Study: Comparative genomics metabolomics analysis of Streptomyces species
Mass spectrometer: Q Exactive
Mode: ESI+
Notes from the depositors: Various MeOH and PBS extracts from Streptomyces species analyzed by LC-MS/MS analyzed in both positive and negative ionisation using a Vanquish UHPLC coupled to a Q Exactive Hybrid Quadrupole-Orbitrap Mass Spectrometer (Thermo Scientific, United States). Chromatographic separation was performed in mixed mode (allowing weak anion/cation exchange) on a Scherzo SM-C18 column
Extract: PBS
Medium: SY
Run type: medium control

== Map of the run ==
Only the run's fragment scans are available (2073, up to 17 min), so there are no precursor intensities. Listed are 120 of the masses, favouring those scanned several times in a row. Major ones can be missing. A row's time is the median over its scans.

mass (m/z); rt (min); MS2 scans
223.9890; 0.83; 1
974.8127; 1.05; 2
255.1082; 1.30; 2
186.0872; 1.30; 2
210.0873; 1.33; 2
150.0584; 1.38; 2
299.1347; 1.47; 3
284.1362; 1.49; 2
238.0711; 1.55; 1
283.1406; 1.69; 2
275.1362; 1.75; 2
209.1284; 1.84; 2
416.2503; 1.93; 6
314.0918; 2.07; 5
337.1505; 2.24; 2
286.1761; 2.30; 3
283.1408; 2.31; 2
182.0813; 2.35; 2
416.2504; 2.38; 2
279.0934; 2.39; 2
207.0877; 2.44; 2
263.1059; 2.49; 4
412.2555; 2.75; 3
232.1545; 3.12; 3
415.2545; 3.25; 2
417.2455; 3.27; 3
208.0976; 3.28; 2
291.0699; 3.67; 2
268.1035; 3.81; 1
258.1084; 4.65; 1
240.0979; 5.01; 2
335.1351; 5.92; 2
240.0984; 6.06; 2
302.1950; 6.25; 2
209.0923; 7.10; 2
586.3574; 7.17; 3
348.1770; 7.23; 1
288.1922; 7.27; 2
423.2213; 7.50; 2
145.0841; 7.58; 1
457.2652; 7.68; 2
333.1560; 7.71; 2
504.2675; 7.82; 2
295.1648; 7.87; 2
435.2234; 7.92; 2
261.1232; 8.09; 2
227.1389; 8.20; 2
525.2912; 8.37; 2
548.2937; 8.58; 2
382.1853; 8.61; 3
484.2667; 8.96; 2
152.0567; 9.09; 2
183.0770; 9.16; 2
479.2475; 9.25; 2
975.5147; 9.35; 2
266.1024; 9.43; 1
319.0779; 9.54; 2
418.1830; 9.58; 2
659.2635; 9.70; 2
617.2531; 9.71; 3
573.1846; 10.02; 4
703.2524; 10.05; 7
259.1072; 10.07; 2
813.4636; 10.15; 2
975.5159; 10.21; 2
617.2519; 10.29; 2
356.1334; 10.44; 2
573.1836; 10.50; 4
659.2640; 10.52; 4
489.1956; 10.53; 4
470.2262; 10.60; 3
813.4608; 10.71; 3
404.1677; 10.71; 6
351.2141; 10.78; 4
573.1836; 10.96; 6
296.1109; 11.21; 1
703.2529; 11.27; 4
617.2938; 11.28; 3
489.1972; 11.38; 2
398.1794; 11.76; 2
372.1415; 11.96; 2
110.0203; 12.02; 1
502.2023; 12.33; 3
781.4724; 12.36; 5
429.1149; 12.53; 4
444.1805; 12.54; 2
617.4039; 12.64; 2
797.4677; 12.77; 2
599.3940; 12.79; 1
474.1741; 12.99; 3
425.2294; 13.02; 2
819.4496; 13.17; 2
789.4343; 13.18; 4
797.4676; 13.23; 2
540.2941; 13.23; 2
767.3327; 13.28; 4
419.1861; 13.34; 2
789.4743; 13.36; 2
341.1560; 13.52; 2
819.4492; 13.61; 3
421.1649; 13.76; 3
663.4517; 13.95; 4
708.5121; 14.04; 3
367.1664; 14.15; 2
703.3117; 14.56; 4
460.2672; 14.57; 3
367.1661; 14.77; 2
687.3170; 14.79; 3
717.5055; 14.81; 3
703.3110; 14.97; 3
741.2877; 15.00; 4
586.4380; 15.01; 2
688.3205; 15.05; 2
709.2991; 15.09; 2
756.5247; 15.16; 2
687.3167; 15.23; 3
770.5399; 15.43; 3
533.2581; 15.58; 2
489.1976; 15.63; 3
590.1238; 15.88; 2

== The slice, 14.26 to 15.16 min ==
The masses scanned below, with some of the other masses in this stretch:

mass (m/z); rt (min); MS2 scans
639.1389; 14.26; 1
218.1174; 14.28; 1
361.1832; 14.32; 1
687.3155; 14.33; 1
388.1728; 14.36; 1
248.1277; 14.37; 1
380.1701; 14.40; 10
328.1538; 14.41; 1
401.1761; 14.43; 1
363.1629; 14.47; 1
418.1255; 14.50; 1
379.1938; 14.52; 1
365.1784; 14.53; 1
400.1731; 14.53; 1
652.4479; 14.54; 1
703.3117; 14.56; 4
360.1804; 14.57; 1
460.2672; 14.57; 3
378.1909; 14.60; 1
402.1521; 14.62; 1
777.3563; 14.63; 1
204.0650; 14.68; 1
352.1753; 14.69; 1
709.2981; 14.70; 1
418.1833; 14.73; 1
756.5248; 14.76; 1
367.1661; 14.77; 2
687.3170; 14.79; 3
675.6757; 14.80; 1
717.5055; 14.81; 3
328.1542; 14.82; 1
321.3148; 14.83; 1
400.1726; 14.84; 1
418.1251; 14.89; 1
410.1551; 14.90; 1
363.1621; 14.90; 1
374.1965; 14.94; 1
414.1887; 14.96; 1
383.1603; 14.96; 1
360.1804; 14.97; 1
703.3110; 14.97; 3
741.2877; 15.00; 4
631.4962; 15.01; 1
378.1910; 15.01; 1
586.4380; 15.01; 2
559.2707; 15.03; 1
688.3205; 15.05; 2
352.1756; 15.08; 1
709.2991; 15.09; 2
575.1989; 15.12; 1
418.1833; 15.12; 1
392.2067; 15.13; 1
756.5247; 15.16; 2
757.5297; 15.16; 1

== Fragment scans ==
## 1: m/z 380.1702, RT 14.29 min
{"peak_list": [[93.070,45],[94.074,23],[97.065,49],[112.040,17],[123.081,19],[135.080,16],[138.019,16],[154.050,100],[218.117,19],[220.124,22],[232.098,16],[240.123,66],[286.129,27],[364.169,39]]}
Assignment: C19H26NO7+; most likely C19H25NO7 as [M+H]+. No structure assigned. (p = 0.89).
Assigned peaks: 93.070 C7H9+; 97.065 C6H9O+; 112.040 C5H6NO2+; 123.081 C8H11O+; 135.080 C9H11O+; 138.019 C6H4NO3+; 154.050 C7H8NO3+; 218.117 C13H16NO2+; 232.098 C13H14NO3+; 240.123 C12H18NO4+; 286.129 C13H20NO6+

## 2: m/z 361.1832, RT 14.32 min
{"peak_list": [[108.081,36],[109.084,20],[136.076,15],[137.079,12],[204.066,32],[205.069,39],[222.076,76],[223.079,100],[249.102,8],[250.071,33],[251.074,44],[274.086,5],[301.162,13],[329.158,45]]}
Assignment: Neutral losses: CH4O to 329.158, C2H4O2 to 301.162. Low-mass fragments fit 136.076 C8H10NO+, 108.081 C7H10N+. No confident formula. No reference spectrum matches.

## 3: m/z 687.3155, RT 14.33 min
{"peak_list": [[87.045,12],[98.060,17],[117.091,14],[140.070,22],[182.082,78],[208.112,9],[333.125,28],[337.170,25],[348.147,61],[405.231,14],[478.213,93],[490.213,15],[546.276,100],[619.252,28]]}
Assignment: Low-mass fragments fit 117.091 C6H13O2+, 98.060 C5H8NO+, 87.045 C4H7O2+. No confident formula. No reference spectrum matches.

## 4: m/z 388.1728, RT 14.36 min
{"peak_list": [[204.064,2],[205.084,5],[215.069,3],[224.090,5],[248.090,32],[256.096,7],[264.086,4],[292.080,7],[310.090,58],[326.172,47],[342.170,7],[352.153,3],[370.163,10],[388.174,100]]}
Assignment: C19H27NNaO6+; most likely C19H27NO6 as [M+Na]+. No structure assigned. (p = 0.97).
Assigned peaks: 204.064 C9H11NNaO3+; 205.084 C10H14NaO3+; 215.069 C11H12NaO3+; 224.090 C9H15NNaO4+; 248.090 C11H15NNaO4+; 256.096 C13H15NNaO3+; 264.086 C11H15NNaO5+; 292.080 C12H15NNaO6+; 326.172 C18H25NNaO3+; 370.163 C19H25NNaO5+; 388.174 precursor
Possible structures for C19H27NO6 [M+Na]+ (probability): Harzianic acid, CCCC=CC=CC(O)=C1C(=O)C(CC(O)(C(=O)O)C(C)C)N(C)C1=O (44%); CCCC=CC=CC(O)=C1C(=O)NC(CC(O)(C(=O)O)C(C)CC)C1=O (in silico) (3%); other (53%)

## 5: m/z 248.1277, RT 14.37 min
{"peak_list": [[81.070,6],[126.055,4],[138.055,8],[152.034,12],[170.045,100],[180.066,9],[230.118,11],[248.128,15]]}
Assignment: Ion formula C14H18NO3+; adduct and structure open. Much of the strong signal is not assigned to this ion.

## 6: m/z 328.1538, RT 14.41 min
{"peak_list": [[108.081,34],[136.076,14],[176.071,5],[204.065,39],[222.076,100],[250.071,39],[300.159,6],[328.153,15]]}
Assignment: Ion formula C19H22NO4+; adduct and structure open. (p = 0.99).
Assigned peaks: 108.081 C7H10N+; 136.076 C8H10NO+; 176.071 C10H10NO2+; 204.065 C11H10NO3+; 222.076 C11H12NO4+; 328.153 precursor

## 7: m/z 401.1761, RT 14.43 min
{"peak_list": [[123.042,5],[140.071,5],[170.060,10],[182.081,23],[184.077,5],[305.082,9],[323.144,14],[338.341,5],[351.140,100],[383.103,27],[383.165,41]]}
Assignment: No confident formula. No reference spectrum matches.

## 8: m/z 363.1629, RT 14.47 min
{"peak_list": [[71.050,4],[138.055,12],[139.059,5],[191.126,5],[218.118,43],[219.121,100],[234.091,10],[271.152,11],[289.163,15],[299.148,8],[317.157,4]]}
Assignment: Neutral losses: C2H2O3 to 289.163. Low-mass fragments fit 138.055 C7H8NO2+. No confident formula. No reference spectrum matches.

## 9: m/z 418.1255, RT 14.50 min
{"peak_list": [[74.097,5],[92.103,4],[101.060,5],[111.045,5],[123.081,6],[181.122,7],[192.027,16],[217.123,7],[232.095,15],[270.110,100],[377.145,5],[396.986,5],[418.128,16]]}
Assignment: Ion formula probably C19H25KNO7+. This ion alone may not settle the call. (p = 0.72).
Assigned peaks: 74.097 C4H12N+; 101.060 C5H9O2+; 111.045 C6H7O2+; 123.081 C8H11O+; 192.027 C4H11KNO5+; 217.123 C14H17O2+; 232.095 C8H19KNO4+; 270.110 C11H21KNO4+; 418.128 precursor

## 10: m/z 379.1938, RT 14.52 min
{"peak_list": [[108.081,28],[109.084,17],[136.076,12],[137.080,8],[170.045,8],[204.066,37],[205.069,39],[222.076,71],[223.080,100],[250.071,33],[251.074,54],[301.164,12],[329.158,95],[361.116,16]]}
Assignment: Low-mass fragments fit 136.076 C8H10NO+, 108.081 C7H10N+. No confident formula. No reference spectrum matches.

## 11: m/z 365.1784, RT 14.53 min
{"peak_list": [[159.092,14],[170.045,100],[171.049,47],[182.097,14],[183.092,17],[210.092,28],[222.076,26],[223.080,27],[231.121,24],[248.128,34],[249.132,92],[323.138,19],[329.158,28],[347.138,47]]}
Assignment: Ion formula probably C19H26NO6+. What was isolated is the M+1 isotope of that ion.

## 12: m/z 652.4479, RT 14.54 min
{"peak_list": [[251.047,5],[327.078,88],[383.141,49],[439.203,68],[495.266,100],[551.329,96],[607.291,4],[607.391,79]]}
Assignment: Neutral losses: C2H7N to 607.391. Tentative formulas, best first: C40H63NO4P+ 0.11. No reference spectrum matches.

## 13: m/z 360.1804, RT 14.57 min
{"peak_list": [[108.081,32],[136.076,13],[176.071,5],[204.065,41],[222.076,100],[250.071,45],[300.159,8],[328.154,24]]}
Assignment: Ion formula C20H26NO5+; adduct and structure open. (p = 1.00).
Assigned peaks: 108.081 C7H10N+; 136.076 C8H10NO+; 176.071 C10H10NO2+; 204.065 C11H10NO3+; 222.076 C11H12NO4+; 250.071 C12H12NO5+; 300.159 C18H22NO3+; 328.154 C19H22NO4+

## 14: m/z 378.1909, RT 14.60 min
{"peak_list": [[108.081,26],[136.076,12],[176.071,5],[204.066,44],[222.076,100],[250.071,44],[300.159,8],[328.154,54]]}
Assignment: C20H28NO6+; most likely C20H27NO6 as [M+H]+. No structure assigned. (p = 0.84).
Assigned peaks: 108.081 C7H10N+; 136.076 C8H10NO+; 176.071 C10H10NO2+; 204.066 C11H10NO3+; 222.076 C11H12NO4+; 250.071 C12H12NO5+; 300.159 C18H22NO3+; 328.154 C19H22NO4+

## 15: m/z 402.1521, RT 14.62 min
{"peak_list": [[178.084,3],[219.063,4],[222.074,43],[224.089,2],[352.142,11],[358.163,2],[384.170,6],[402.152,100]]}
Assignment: C19H25NNaO7+; most likely C19H25NO7 as [M+Na]+. No structure assigned. This ion alone may not settle the call. (p = 0.83).
Assigned peaks: 178.084 C8H13NNaO2+; 219.063 C10H12NaO4+; 222.074 C9H13NNaO4+; 358.163 C18H25NNaO5+; 402.152 precursor

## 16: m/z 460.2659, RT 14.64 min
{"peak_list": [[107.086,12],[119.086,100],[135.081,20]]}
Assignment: Low-mass fragments fit 135.081 C9H11O+, 119.086 C9H11+, 107.086 C8H11+. No confident formula. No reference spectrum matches.

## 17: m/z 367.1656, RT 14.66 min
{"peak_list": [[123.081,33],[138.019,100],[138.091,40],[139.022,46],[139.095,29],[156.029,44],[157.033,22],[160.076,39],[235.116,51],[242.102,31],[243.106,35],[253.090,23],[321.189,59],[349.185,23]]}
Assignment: Low-mass fragments fit 138.091 C8H12NO+, 123.081 C8H11O+. No confident formula. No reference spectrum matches.

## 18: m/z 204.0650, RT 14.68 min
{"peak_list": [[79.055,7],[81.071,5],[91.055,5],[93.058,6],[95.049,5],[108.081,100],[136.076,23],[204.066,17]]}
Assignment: Ion formula probably C11H10NO3+. Possibly formed in the source.

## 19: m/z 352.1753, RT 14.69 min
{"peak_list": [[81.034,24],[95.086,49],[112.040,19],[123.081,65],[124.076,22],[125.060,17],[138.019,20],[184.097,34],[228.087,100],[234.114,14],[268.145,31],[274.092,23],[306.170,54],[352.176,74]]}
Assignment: C18H26NO6+; most likely C18H25NO6 as [M+H]+. No structure assigned. (p = 0.92).
Assigned peaks: 81.034 C5H5O+; 95.086 C7H11+; 112.040 C5H6NO2+; 123.081 C8H11O+; 124.076 C7H10NO+; 125.060 C7H9O2+; 138.019 C6H4NO3+; 184.097 C9H14NO3+; 228.087 C10H14NO5+; 306.170 C17H24NO4+; 352.176 precursor
Possible structures for C18H25NO6 [M+H]+ (probability): Demethyl-harzianic acid, CCCC=CC=CC(O)=C1C(=O)NC(CC(O)(C(=O)O)C(C)C)C1=O (49%); other (51%)

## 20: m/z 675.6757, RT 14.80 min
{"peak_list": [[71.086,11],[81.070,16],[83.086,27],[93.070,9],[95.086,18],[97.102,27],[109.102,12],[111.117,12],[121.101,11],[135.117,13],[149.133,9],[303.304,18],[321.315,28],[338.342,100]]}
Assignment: Ion formula C44H87N2O2+; adduct and structure open. (p = 0.99).
Assigned peaks: 71.086 C5H11+; 81.070 C6H9+; 83.086 C6H11+; 93.070 C7H9+; 95.086 C7H11+; 97.102 C7H13+; 109.102 C8H13+; 111.117 C8H15+; 121.101 C9H13+; 135.117 C10H15+; 149.133 C11H17+; 303.304 C22H39+; 321.315 C22H41O+; 338.342 C22H44NO+

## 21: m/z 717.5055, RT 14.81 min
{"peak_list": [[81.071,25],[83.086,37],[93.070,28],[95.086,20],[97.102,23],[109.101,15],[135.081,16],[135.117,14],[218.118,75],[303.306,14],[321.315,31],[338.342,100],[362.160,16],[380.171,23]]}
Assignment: Low-mass fragments fit 135.117 C10H15+, 135.081 C9H11O+, 109.101 C8H13+, 97.102 C7H13+, 95.086 C7H11+, 93.070 C7H9+, 83.086 C6H11+, 81.071 C6H9+. Tentative formulas, best first: C41H69N2O8+ 0.27. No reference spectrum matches.

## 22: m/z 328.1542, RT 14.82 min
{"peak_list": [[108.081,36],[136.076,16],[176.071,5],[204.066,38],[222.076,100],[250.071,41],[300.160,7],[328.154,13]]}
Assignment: Ion formula C19H22NO4+; adduct and structure open. (p = 0.99).
Assigned peaks: 108.081 C7H10N+; 136.076 C8H10NO+; 176.071 C10H10NO2+; 204.066 C11H10NO3+; 222.076 C11H12NO4+; 300.160 C18H22NO3+; 328.154 precursor

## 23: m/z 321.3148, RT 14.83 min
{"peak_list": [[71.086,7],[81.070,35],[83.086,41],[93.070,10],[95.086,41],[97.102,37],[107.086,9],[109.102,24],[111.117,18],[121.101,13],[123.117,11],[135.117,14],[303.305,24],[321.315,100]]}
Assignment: Ion formula C22H41O+; adduct and structure open. Possibly formed in the source. (p = 1.00).
Assigned peaks: 71.086 C5H11+; 81.070 C6H9+; 83.086 C6H11+; 93.070 C7H9+; 95.086 C7H11+; 97.102 C7H13+; 107.086 C8H11+; 109.102 C8H13+; 111.117 C8H15+; 121.101 C9H13+; 123.117 C9H15+; 135.117 C10H15+; 303.305 C22H39+; 321.315 precursor

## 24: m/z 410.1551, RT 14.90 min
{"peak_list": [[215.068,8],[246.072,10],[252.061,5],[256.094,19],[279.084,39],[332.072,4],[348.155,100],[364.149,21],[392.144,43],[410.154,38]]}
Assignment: Neutral losses: H2O to 392.144. Tentative formulas, best first: C14H30NNaO9P+ 0.52. Top candidate: [M+Na]+ of C14H30NO9P. Under C14H30NNaO9P+: fragments: 392.144 C14H28NNaO8P+, 364.149 C13H28NNaO7P+, 348.155 C13H28NNaO6P+, 252.061 C6H16NNaO6P+. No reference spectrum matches.

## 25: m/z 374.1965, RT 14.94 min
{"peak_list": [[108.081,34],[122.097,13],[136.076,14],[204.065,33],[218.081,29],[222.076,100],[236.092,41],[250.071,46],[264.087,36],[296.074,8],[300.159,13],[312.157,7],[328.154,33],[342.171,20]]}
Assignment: C21H28NO5+; most likely C21H27NO5 as [M+H]+. No structure assigned. (p = 0.70).
Assigned peaks: 108.081 C7H10N+; 122.097 C8H12N+; 136.076 C8H10NO+; 204.065 C11H10NO3+; 218.081 C12H12NO3+; 222.076 C11H12NO4+; 236.092 C12H14NO4+; 250.071 C12H12NO5+; 264.087 C13H14NO5+; 300.159 C18H22NO3+; 328.154 C19H22NO4+; 342.171 C20H24NO4+

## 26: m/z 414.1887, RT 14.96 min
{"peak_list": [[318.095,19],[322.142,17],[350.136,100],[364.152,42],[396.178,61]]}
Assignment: Neutral losses: H2O to 396.178. Tentative formulas, best first: C21H29NNaO6+ 0.56; C16H33NO9P+ 0.33. Top candidate: [M+Na]+ of C21H29NO6. Under C21H29NNaO6+: peaks explained: 396.178 C21H27NNaO5+, 322.142 C18H21NNaO3+, 318.095 C14H17NNaO6+. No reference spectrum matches.

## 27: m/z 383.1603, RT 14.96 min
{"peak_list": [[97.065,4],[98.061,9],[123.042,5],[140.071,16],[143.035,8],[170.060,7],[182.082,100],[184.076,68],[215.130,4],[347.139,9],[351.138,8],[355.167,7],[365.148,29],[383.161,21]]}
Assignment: Ion C21H23N2O5+; neutral C21H22N2O5, RDBE 12; structure open.
Assigned peaks: 97.065 C6H9O+; 98.061 C5H8NO+; 140.071 C7H10NO2+; 143.035 C6H7O4+; 170.060 C11H8NO+; 182.082 C9H12NO3+; 184.076 C12H10NO+; 347.139 C21H19N2O3+; 355.167 C20H23N2O4+; 383.161 precursor

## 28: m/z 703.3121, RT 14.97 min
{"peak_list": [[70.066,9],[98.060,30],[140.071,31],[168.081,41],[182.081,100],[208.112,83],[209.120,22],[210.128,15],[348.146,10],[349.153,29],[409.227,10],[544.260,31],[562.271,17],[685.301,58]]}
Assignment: Low-mass fragments fit 140.071 C7H10NO2+, 98.060 C5H8NO+, 70.066 C4H8N+. Tentative formulas, best first: C41H43N4O7+ 0.25. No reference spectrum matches.

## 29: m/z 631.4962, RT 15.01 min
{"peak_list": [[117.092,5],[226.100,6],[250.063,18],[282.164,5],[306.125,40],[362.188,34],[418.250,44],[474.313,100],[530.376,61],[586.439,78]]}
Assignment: Neutral losses: C2H7N to 586.439. Low-mass fragments fit 117.092 C6H13O2+. Tentative formulas, best first: C38H68N2O3P+ 0.08. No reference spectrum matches.

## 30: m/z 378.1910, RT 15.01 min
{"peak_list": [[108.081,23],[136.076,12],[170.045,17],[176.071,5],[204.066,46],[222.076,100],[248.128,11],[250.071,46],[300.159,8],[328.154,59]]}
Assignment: C20H28NO6+; most likely C20H27NO6 as [M+H]+. No structure assigned. (p = 0.84).
Assigned peaks: 108.081 C7H10N+; 136.076 C8H10NO+; 170.045 C7H8NO4+; 176.071 C10H10NO2+; 204.066 C11H10NO3+; 222.076 C11H12NO4+; 250.071 C12H12NO5+; 300.159 C18H22NO3+; 328.154 C19H22NO4+

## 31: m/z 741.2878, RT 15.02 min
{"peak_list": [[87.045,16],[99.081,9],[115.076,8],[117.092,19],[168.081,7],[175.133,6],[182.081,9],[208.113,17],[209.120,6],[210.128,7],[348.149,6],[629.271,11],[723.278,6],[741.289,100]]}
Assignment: Neutral losses: H2O to 723.278. Low-mass fragments fit 117.092 C6H13O2+. No confident formula. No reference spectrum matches.

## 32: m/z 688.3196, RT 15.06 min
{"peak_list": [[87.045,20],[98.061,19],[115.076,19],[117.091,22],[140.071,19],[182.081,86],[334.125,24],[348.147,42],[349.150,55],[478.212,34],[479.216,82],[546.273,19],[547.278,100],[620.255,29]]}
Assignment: Low-mass fragments fit 140.071 C7H10NO2+, 117.091 C6H13O2+, 115.076 C6H11O2+, 98.061 C5H8NO+, 87.045 C4H7O2+. No confident formula. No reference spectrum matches.

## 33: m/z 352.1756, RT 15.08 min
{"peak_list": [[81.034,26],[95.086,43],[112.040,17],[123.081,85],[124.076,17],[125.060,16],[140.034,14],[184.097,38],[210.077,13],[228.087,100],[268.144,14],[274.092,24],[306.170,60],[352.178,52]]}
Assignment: C18H26NO6+; most likely C18H25NO6 as [M+H]+. No structure assigned. (p = 0.93).
Assigned peaks: 81.034 C5H5O+; 95.086 C7H11+; 112.040 C5H6NO2+; 123.081 C8H11O+; 124.076 C7H10NO+; 125.060 C7H9O2+; 140.034 C6H6NO3+; 184.097 C9H14NO3+; 210.077 C10H12NO4+; 228.087 C10H14NO5+; 306.170 C17H24NO4+; 352.178 precursor
Possible structures for C18H25NO6 [M+H]+ (probability): Demethyl-harzianic acid, CCCC=CC=CC(O)=C1C(=O)NC(CC(O)(C(=O)O)C(C)C)C1=O (49%); other (51%)

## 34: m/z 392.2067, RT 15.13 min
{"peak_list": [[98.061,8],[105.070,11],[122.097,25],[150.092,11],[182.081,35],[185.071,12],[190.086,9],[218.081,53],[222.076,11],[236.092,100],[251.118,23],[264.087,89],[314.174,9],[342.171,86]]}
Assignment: Ion formula probably C21H30NO6+. (p = 0.83).
Assigned peaks: 98.061 C5H8NO+; 105.070 C8H9+; 122.097 C8H12N+; 150.092 C9H12NO+; 182.081 C9H12NO3+; 190.086 C11H12NO2+; 218.081 C12H12NO3+; 222.076 C11H12NO4+; 236.092 C12H14NO4+; 264.087 C13H14NO5+; 342.171 C20H24NO4+
Possible structures for C21H29NO6 [M+H]+ (probability): COc1ccc2c(c1)N(C(=O)OC(C)(C)C)C(=O)C(C(=O)OC(C)(C)C)CC2 (19%); other (81%)

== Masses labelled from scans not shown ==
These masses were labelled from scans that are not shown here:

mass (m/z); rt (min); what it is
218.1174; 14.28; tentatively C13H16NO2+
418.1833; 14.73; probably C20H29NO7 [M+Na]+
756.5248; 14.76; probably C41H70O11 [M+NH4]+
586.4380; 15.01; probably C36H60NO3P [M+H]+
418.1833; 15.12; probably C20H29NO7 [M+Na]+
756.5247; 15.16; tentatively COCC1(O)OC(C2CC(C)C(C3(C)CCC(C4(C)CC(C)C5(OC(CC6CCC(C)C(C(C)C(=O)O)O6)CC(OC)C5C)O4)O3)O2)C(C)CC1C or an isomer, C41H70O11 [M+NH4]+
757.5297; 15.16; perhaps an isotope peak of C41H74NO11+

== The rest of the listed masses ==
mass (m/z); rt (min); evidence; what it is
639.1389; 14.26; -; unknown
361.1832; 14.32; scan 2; unknown
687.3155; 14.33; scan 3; unknown
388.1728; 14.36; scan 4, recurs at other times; probably C19H27NO6 [M+Na]+ (perhaps background, or a peak's tail)
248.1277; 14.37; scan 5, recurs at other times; probably C14H18NO3+ (the spectrum may be mixed) (perhaps background, or a peak's tail)
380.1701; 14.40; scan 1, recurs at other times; probably C19H25NO7 [M+H]+ (perhaps background, or a peak's tail)
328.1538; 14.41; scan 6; C19H22NO4+
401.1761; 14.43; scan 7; unknown
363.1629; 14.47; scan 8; unknown
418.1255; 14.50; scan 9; tentatively C19H25KNO7+
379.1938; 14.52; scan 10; unknown
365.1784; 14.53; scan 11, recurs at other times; perhaps an isotope peak of C19H26NO6+ (perhaps background, or a peak's tail)
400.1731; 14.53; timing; probably [M+Na]+ of the molecule that gives 378.1909 (C20H27NO6)
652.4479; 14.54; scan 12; unknown
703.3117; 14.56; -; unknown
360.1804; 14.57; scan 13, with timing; probably [M+H-H2O]+ of the molecule that gives 378.1909 (C20H27NO6)
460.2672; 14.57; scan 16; unknown
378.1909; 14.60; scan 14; probably C20H27NO6 [M+H]+
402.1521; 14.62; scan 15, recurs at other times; probably C19H25NO7 [M+Na]+ (perhaps background, or a peak's tail)
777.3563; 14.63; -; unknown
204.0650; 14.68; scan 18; tentatively C11H10NO3+
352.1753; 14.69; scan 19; probably C18H25NO6 [M+H]+
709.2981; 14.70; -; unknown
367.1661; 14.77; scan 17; unknown
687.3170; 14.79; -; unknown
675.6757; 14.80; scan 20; C44H87N2O2+
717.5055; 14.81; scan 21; unknown
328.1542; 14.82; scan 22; C19H22NO4+
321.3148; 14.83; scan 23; C22H41O+
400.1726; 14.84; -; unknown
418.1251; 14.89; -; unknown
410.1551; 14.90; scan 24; unknown
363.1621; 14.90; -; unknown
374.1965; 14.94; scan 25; probably C21H27NO5 [M+H]+
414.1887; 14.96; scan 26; unknown
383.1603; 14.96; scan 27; C21H23N2O5+
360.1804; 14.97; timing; probably [M+H-H2O]+ of the molecule that gives 378.1910 (C20H27NO6)
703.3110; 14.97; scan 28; unknown
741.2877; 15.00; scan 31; unknown
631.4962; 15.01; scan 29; unknown
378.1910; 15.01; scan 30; probably C20H27NO6 [M+H]+
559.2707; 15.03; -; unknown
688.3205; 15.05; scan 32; unknown
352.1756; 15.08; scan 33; probably C18H25NO6 [M+H]+
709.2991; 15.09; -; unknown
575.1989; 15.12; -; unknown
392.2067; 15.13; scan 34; tentatively C21H30NO6+

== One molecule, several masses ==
- At 14.60 min, 3 masses probably come from one molecule, C20H27NO6: 378.1909 [M+H]+, 400.1731 [M+Na]+ and 360.1804 [M+H-H2O]+.
- At 15.01 min, 2 masses probably come from one molecule, C20H27NO6: 378.1910 [M+H]+ and 360.1804 [M+H-H2O]+.